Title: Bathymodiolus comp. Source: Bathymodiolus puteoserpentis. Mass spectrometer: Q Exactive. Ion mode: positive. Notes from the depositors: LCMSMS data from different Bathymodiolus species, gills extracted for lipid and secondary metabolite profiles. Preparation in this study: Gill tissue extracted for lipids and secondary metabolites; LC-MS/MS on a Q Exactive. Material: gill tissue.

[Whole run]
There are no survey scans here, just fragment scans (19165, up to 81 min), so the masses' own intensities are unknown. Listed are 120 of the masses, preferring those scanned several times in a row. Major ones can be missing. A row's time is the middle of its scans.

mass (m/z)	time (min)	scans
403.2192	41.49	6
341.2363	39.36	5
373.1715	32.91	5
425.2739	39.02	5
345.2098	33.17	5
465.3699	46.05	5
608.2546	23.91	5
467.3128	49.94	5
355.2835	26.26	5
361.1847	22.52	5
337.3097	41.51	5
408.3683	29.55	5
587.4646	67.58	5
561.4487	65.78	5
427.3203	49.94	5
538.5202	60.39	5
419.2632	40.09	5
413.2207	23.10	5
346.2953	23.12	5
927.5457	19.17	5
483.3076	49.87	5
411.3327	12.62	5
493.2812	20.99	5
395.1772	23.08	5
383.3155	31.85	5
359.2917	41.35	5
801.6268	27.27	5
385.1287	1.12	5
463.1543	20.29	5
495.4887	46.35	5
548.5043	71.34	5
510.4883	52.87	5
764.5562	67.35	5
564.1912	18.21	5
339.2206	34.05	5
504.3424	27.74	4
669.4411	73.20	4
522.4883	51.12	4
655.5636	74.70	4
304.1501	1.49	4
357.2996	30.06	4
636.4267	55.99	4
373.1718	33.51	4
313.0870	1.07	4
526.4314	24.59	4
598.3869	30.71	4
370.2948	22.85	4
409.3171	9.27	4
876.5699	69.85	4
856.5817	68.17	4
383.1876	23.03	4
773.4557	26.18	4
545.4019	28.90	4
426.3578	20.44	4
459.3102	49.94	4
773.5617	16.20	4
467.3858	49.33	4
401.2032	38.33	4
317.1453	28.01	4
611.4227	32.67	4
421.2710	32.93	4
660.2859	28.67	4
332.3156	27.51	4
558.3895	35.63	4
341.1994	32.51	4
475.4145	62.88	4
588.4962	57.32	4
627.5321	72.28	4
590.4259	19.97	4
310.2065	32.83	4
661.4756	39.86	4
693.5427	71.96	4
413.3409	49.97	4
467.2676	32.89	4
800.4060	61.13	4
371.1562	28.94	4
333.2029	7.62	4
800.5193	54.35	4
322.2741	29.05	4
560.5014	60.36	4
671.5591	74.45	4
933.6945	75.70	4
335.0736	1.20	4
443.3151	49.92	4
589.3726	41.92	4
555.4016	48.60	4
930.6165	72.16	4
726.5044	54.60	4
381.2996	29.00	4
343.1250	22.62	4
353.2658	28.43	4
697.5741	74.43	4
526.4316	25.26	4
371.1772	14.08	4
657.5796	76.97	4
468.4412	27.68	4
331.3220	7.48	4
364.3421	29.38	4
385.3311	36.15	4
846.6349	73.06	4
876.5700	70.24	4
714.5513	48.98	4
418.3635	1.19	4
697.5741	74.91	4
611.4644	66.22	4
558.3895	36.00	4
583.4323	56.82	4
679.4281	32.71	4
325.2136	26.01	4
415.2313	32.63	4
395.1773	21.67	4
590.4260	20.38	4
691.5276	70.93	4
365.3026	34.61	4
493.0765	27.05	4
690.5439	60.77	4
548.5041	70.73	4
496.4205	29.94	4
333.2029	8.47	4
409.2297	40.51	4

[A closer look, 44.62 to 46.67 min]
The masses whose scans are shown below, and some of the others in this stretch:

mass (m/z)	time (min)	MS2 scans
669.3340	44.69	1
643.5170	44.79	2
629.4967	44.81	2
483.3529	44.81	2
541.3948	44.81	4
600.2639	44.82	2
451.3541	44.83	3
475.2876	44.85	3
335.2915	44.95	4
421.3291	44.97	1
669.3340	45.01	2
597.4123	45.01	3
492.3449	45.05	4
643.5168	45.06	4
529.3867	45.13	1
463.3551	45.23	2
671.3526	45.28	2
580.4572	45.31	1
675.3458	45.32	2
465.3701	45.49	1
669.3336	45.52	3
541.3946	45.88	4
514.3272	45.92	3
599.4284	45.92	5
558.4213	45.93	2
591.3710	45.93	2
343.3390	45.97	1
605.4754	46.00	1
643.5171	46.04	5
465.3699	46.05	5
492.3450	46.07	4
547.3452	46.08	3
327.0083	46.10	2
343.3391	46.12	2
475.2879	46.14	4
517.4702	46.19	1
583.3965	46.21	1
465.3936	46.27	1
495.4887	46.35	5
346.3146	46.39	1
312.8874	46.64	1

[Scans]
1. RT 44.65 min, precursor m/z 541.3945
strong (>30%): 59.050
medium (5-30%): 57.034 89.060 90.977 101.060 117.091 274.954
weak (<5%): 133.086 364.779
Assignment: Tentatively PPG (9), CC(O)COC(C)COC(C)COC(C)COC(C)COC(C)COC(C)COC(C)COC(C)CO (C27H56O10, [M+H]+). (p = 0.63). Class: Organooxygen compounds.
Ranked candidates for C27H56O10 [M+H]+:
- PPG (9), CC(O)COC(C)COC(C)COC(C)COC(C)COC(C)COC(C)COC(C)COC(C)CO 0.63
- none of these 0.37
Assigned peaks:
- 133.086: C6H13O3+
- 117.091: C6H13O2+
- 101.060: C5H9O2+
- 89.060: C4H9O2+
- 59.050: C3H7O+
- 57.034: C3H5O+

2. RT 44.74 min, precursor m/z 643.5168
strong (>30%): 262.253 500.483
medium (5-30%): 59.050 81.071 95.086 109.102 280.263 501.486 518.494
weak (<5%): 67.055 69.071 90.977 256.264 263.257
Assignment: [M+H]+ of C36H71N2O5P; a weak lead is CCCCCCCCCC=CCCC=CC(O)C(COP(=O)(O)CCN)NC(=O)CCCCCCCCCCCCCCC or something close to it. (p = 0.52). Class: Sphingolipids.
Ranked candidates for C36H71N2O5P [M+H]+:
- CCCCCCCCCC=CCCC=CC(O)C(COP(=O)(O)CCN)NC(=O)CCCCCCCCCCCCCCC 0.38
- none of these 0.62
Assigned peaks:
- 518.494: C34H64NO2+ loss of C2H8NO3P
- 500.483: C34H62NO+
- 280.263: C18H34NO+
- 262.253: C18H32N+
- 256.264: C16H34NO+
- 109.102: C8H13+
- 95.086: C7H11+
- 81.071: C6H9+
- 69.071: C5H9+
- 67.055: C5H7+
- 59.050: C3H7O+

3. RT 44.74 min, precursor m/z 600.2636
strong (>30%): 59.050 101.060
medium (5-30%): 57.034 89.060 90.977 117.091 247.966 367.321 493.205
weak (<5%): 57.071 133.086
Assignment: Low-mass fragments fit 117.091 C6H13O2+, 101.060 C5H9O2+, 89.060 C4H9O2+, 57.034 C3H5O+. No formula scored well. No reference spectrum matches.

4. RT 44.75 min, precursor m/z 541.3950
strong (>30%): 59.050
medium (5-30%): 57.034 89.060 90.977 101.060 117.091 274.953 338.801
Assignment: Tentatively PPG (9), CC(O)COC(C)COC(C)COC(C)COC(C)COC(C)COC(C)COC(C)COC(C)CO (C27H56O10, [M+H]+). (p = 0.63). Class: Organooxygen compounds.
Ranked candidates for C27H56O10 [M+H]+:
- PPG (9), CC(O)COC(C)COC(C)COC(C)COC(C)COC(C)COC(C)COC(C)COC(C)CO 0.63
- none of these 0.37
Assigned peaks:
- 117.091: C6H13O2+
- 101.060: C5H9O2+
- 89.060: C4H9O2+
- 59.050: C3H7O+
- 57.034: C3H5O+

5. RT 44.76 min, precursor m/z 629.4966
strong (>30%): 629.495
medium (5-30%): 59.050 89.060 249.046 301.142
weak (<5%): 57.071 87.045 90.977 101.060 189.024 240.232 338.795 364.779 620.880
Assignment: Low-mass fragments fit 101.060 C5H9O2+, 89.060 C4H9O2+, 87.045 C4H7O2+, 57.071 C4H9+. Often a marker: 89.060 (polyethylene glycol unit); isomers are possible. No formula scored well. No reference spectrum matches.

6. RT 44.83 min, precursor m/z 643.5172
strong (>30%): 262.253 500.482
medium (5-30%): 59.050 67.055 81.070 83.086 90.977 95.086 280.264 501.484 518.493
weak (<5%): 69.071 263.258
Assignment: [M+H]+ of C36H71N2O5P; a weak lead is CCCCCCCCCC=CCCC=CC(O)C(COP(=O)(O)CCN)NC(=O)CCCCCCCCCCCCCCC or something close to it. (p = 0.52). Class: Sphingolipids.
Ranked candidates for C36H71N2O5P [M+H]+:
- CCCCCCCCCC=CCCC=CC(O)C(COP(=O)(O)CCN)NC(=O)CCCCCCCCCCCCCCC 0.38
- none of these 0.62
Assigned peaks:
- 518.493: C34H64NO2+ loss of C2H8NO3P
- 500.482: C34H62NO+
- 280.264: C18H34NO+
- 262.253: C18H32N+
- 95.086: C7H11+
- 83.086: C6H11+
- 81.070: C6H9+
- 69.071: C5H9+
- 67.055: C5H7+
- 59.050: C3H7O+

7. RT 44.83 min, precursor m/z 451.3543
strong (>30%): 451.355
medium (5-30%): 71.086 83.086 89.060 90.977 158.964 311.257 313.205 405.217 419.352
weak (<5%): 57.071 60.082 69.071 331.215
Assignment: Low-mass fragments fit 89.060 C4H9O2+, 83.086 C6H11+, 71.086 C5H11+, 69.071 C5H9+. Often a marker: 89.060 (polyethylene glycol unit); isomers are possible. No formula scored well. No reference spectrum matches.

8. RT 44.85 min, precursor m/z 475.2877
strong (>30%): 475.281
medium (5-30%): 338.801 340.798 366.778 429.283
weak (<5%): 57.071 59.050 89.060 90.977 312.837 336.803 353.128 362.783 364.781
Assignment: Mass differences fit CH2O2 to 429.283. Low-mass fragments fit 89.060 C4H9O2+, 57.071 C4H9+. Often a marker: 89.060 (polyethylene glycol unit); isomers are possible. No formula scored well. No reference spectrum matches.

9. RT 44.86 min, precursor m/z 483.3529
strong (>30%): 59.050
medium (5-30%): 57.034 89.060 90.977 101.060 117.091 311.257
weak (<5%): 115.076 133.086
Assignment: Likely PPG (8), CC(O)COC(C)COC(C)COC(C)COC(C)COC(C)COC(C)COC(C)CO or a close isomer (C24H50O9, [M+H]+). (p = 0.80). Class: Organooxygen compounds.
Ranked candidates for C24H50O9 [M+H]+:
- PPG (8), CC(O)COC(C)COC(C)COC(C)COC(C)COC(C)COC(C)COC(C)CO 0.23
- CC(O)COC(C)COC(C)COC(C)COCC(C)OCC(C)OCC(C)OCC(C)O 0.13
- none of these 0.64
Assigned peaks:
- 133.086: C6H13O3+
- 117.091: C6H13O2+
- 115.076: C6H11O2+
- 101.060: C5H9O2+
- 89.060: C4H9O2+
- 59.050: C3H7O+
- 57.034: C3H5O+

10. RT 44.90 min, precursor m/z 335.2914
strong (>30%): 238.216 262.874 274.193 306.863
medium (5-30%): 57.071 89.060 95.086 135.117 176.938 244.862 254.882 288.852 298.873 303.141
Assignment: Low-mass fragments fit 135.117 C10H15+, 95.086 C7H11+, 89.060 C4H9O2+. No formula scored well. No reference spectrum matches.

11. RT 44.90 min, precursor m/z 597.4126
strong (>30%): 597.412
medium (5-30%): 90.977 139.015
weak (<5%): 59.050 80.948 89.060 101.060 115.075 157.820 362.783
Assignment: Low-mass fragments fit 115.075 C6H11O2+, 101.060 C5H9O2+, 89.060 C4H9O2+, 59.050 C3H7O+. Often a marker: 89.060 (polyethylene glycol unit); isomers are possible. No formula scored well. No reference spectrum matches.

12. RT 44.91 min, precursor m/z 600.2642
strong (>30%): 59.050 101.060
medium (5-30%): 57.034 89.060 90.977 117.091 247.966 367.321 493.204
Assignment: Low-mass fragments fit 117.091 C6H13O2+, 101.060 C5H9O2+, 89.060 C4H9O2+, 57.034 C3H5O+. No formula scored well. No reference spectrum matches.

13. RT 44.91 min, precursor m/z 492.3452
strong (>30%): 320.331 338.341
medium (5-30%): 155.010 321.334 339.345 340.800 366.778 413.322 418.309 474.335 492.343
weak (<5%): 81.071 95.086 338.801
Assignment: Ion formula C25H51NO6P+; adduct and structure open.

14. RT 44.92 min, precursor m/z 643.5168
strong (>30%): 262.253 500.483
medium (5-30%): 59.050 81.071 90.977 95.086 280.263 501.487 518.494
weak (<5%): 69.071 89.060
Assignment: [M+H]+ of C36H71N2O5P; a weak lead is CCCCCCCCCC=CCCC=CC(O)C(COP(=O)(O)CCN)NC(=O)CCCCCCCCCCCCCCC or something close to it. (p = 0.52).
Ranked candidates for C36H71N2O5P [M+H]+:
- CCCCCCCCCC=CCCC=CC(O)C(COP(=O)(O)CCN)NC(=O)CCCCCCCCCCCCCCC 0.38
- none of these 0.62
Assigned peaks:
- 518.494: C34H64NO2+ loss of C2H8NO3P
- 500.483: C34H62NO+
- 262.253: C18H32N+
- 95.086: C7H11+
- 81.071: C6H9+
- 69.071: C5H9+
- 59.050: C3H7O+

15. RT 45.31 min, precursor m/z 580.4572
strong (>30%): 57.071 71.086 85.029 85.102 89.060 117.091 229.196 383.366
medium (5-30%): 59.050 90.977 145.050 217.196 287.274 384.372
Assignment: Best ion formula, uncertain: C34H62NO6+. (p = 0.83).
Assigned peaks:
- 287.274: C21H35+
- 229.196: C17H25+
- 217.196: C16H25+
- 145.050: C6H9O4+
- 117.091: C6H13O2+
- 85.102: C6H13+
- 85.029: C4H5O2+
- 71.086: C5H11+
- 59.050: C3H7O+
- 57.071: C4H9+

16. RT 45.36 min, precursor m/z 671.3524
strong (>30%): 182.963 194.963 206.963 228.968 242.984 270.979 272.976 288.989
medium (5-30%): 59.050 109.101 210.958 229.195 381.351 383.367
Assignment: Low-mass fragments fit 109.101 C8H13+. No formula scored well. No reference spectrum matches.

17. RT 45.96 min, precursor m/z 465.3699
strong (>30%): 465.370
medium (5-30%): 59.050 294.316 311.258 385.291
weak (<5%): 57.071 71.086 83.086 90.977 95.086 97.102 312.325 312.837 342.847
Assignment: Low-mass fragments fit 97.102 C7H13+, 95.086 C7H11+, 83.086 C6H11+, 71.086 C5H11+, 59.050 C3H7O+. No formula scored well. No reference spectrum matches.

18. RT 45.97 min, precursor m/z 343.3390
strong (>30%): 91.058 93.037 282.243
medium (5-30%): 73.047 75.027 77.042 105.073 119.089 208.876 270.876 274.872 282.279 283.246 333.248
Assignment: No formula scored well. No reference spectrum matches.

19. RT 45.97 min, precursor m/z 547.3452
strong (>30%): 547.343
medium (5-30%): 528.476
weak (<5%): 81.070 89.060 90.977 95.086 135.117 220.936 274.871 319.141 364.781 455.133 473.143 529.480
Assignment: Low-mass fragments fit 95.086 C7H11+, 89.060 C4H9O2+, 81.070 C6H9+. Often a marker: 89.060 (polyethylene glycol unit); isomers are possible. No formula scored well. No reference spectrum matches.

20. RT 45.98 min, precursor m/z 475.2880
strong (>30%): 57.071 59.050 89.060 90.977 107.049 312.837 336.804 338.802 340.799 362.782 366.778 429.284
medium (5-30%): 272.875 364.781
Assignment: Mass differences fit CH2O2 to 429.284. Low-mass fragments fit 107.049 C7H7O+, 89.060 C4H9O2+, 59.050 C3H7O+, 57.071 C4H9+. Often a marker: 89.060 (polyethylene glycol unit); isomers are possible. No formula scored well. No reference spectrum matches.

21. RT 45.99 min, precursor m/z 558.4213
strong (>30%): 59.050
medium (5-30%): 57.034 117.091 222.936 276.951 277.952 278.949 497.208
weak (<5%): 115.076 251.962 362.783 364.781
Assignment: Likely PPG (9), CC(O)COC(C)COC(C)COC(C)COC(C)COC(C)COC(C)COC(C)COC(C)CO (C27H56O10, [M+NH4]+). (p = 0.86). Class: Organooxygen compounds.
Ranked candidates for C27H56O10 [M+NH4]+:
- PPG (9), CC(O)COC(C)COC(C)COC(C)COC(C)COC(C)COC(C)COC(C)COC(C)CO 0.86
- none of these 0.14
Assigned peaks:
- 117.091: C6H13O2+
- 115.076: C6H11O2+
- 59.050: C3H7O+
- 57.034: C3H5O+

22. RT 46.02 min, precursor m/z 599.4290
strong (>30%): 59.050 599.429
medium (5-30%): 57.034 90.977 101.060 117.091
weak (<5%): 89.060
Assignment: Likely Daucosterol, CCC(CCC(C)C1CCC2C3CC=C4CC(OC5OC(CO)C(O)C(O)C5O)CCC4(C)C3CCC12C)C(C)C or a close isomer (C35H60O6, [M+Na]+). (p = 0.72).
Assigned peaks:
- 599.429: C35H60NaO6+ precursor
- 117.091: C6H13O2+
- 101.060: C5H9O2+
- 59.050: C3H7O+
- 57.034: C3H5O+

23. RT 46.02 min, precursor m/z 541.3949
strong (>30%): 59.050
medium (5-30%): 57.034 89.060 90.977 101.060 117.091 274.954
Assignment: Tentatively PPG (9), CC(O)COC(C)COC(C)COC(C)COC(C)COC(C)COC(C)COC(C)COC(C)CO (C27H56O10, [M+H]+). (p = 0.63). Class: Organooxygen compounds.
Ranked candidates for C27H56O10 [M+H]+:
- PPG (9), CC(O)COC(C)COC(C)COC(C)COC(C)COC(C)COC(C)COC(C)COC(C)CO 0.63
- none of these 0.37
Assigned peaks:
- 117.091: C6H13O2+
- 101.060: C5H9O2+
- 89.060: C4H9O2+
- 59.050: C3H7O+
- 57.034: C3H5O+

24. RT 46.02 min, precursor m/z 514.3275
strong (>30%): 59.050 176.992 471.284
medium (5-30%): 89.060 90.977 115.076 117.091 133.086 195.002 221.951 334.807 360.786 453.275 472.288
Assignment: Ion formula C25H50NNaO6P+; adduct and structure open.

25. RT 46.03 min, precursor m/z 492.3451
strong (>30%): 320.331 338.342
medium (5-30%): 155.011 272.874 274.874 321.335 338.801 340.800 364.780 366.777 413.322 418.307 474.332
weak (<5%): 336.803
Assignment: Ion formula C25H51NO6P+; adduct and structure open.

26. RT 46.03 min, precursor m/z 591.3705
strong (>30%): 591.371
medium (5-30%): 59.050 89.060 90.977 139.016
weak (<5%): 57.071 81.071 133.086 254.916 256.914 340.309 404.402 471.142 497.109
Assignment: Low-mass fragments fit 133.086 C6H13O3+, 89.060 C4H9O2+, 81.071 C6H9+. Often a marker: 133.086 (polyethylene glycol unit), 89.060 (polyethylene glycol unit); isomers are possible. No formula scored well. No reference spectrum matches.

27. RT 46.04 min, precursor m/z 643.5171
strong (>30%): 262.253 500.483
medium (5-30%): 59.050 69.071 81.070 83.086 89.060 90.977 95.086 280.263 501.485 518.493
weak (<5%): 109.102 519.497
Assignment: [M+H]+ of C36H71N2O5P; a weak lead is CCCCCCCCCC=CCCC=CC(O)C(COP(=O)(O)CCN)NC(=O)CCCCCCCCCCCCCCC or something close to it. (p = 0.52). Class: Sphingolipids.
Ranked candidates for C36H71N2O5P [M+H]+:
- CCCCCCCCCC=CCCC=CC(O)C(COP(=O)(O)CCN)NC(=O)CCCCCCCCCCCCCCC 0.38
- none of these 0.62
Assigned peaks:
- 500.483: C34H62NO+
- 262.253: C18H32N+
- 109.102: C8H13+
- 95.086: C7H11+
- 83.086: C6H11+
- 81.070: C6H9+
- 69.071: C5H9+
- 59.050: C3H7O+

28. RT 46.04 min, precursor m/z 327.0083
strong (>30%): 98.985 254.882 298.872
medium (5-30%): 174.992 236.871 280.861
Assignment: Best ion formula, uncertain: C9H19Cl3O4P+.

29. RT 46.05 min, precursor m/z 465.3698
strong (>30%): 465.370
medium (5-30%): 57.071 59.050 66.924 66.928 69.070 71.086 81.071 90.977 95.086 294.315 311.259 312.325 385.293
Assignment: Low-mass fragments fit 95.086 C7H11+, 81.071 C6H9+, 71.086 C5H11+, 69.070 C5H9+, 59.050 C3H7O+. No formula scored well. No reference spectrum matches.

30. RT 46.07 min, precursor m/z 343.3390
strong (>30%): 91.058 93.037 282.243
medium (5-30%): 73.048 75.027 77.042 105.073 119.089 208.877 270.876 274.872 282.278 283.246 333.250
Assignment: No formula scored well. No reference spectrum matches.

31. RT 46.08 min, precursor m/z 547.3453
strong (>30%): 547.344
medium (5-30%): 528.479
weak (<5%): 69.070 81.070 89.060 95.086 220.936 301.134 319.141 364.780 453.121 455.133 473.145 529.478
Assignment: Best ion formula, uncertain: C26H52NaO10+. Another ion of the same compound would help confirm this.

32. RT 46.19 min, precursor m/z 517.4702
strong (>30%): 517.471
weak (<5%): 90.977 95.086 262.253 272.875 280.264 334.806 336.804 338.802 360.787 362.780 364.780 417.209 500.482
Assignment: Ion formula C31H62N2NaO2+; adduct and structure open. Another ion of the same compound would help confirm this.

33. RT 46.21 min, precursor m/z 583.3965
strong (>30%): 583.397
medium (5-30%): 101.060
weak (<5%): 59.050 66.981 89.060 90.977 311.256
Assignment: Low-mass fragments fit 101.060 C5H9O2+, 89.060 C4H9O2+, 59.050 C3H7O+. Often a marker: 89.060 (polyethylene glycol unit); isomers are possible. No formula scored well. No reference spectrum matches.

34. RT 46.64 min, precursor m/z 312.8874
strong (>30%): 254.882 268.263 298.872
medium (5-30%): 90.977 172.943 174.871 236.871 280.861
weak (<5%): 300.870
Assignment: Likely inorganic or metal-containing ion. (p = 0.80)

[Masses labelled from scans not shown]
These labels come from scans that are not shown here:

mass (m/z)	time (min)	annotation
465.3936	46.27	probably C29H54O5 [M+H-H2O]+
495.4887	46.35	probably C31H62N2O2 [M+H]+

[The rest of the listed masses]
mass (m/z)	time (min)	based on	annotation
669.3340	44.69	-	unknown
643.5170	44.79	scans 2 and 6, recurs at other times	tentatively CCCCCCCCCC=CCCC=CC(O)C(COP(=O)(O)CCN)NC(=O)CCCCCCCCCCCCCCC or an isomer, C36H71N2O5P [M+H]+ (perhaps background, or a peak's tail)
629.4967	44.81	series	likely a PEG-type polymer or detergent, in a series with steps of C2H4O
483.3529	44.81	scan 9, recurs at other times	likely PPG (8) or an isomer, C24H50O9 [M+H]+, usually a lab contaminant (perhaps background, or a peak's tail)
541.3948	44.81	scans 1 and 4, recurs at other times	tentatively PPG (9), C27H56O10 [M+H]+, usually a lab contaminant (perhaps background, or a peak's tail)
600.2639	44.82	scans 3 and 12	unknown
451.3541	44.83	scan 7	unknown
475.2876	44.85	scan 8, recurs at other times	unknown (perhaps background, or a peak's tail)
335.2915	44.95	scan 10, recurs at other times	unknown (perhaps background, or a peak's tail)
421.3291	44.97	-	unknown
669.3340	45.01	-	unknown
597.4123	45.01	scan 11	unknown
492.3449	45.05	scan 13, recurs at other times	probably C25H51NO6P+ (perhaps background, or a peak's tail)
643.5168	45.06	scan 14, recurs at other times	tentatively CCCCCCCCCC=CCCC=CC(O)C(COP(=O)(O)CCN)NC(=O)CCCCCCCCCCCCCCC or an isomer, C36H71N2O5P [M+H]+ (perhaps background, or a peak's tail)
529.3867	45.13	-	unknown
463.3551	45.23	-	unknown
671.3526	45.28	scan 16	unknown
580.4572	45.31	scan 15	tentatively C34H62NO6+
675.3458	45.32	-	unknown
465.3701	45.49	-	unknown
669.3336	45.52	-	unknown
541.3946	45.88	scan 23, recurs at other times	tentatively PPG (9), C27H56O10 [M+H]+, usually a lab contaminant (perhaps background, or a peak's tail)
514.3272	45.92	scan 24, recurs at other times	probably C25H50NNaO6P+ (perhaps background, or a peak's tail)
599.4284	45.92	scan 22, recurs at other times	likely Daucosterol or an isomer, C35H60O6 [M+Na]+ (perhaps background, or a peak's tail)
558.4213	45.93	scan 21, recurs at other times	likely PPG (9), C27H56O10 [M+NH4]+, usually a lab contaminant (perhaps background, or a peak's tail)
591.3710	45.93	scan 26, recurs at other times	unknown (perhaps background, or a peak's tail)
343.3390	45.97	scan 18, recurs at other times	unknown (perhaps background, or a peak's tail)
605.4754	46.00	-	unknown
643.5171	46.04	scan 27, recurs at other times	tentatively CCCCCCCCCC=CCCC=CC(O)C(COP(=O)(O)CCN)NC(=O)CCCCCCCCCCCCCCC or an isomer, C36H71N2O5P [M+H]+ (perhaps background, or a peak's tail)
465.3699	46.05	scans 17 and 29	unknown
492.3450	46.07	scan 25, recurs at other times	probably C25H51NO6P+ (perhaps background, or a peak's tail)
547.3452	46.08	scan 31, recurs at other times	tentatively C26H52NaO10+ (perhaps background, or a peak's tail)
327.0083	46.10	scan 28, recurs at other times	tentatively C9H19Cl3O4P+ (perhaps background, or a peak's tail)
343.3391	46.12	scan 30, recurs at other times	unknown (perhaps background, or a peak's tail)
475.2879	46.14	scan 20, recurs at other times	unknown (perhaps background, or a peak's tail)
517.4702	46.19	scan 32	probably C31H62N2NaO2+
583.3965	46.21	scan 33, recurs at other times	unknown (perhaps background, or a peak's tail)
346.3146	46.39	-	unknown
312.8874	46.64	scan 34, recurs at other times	probably an inorganic or metal-containing ion (perhaps background, or a peak's tail)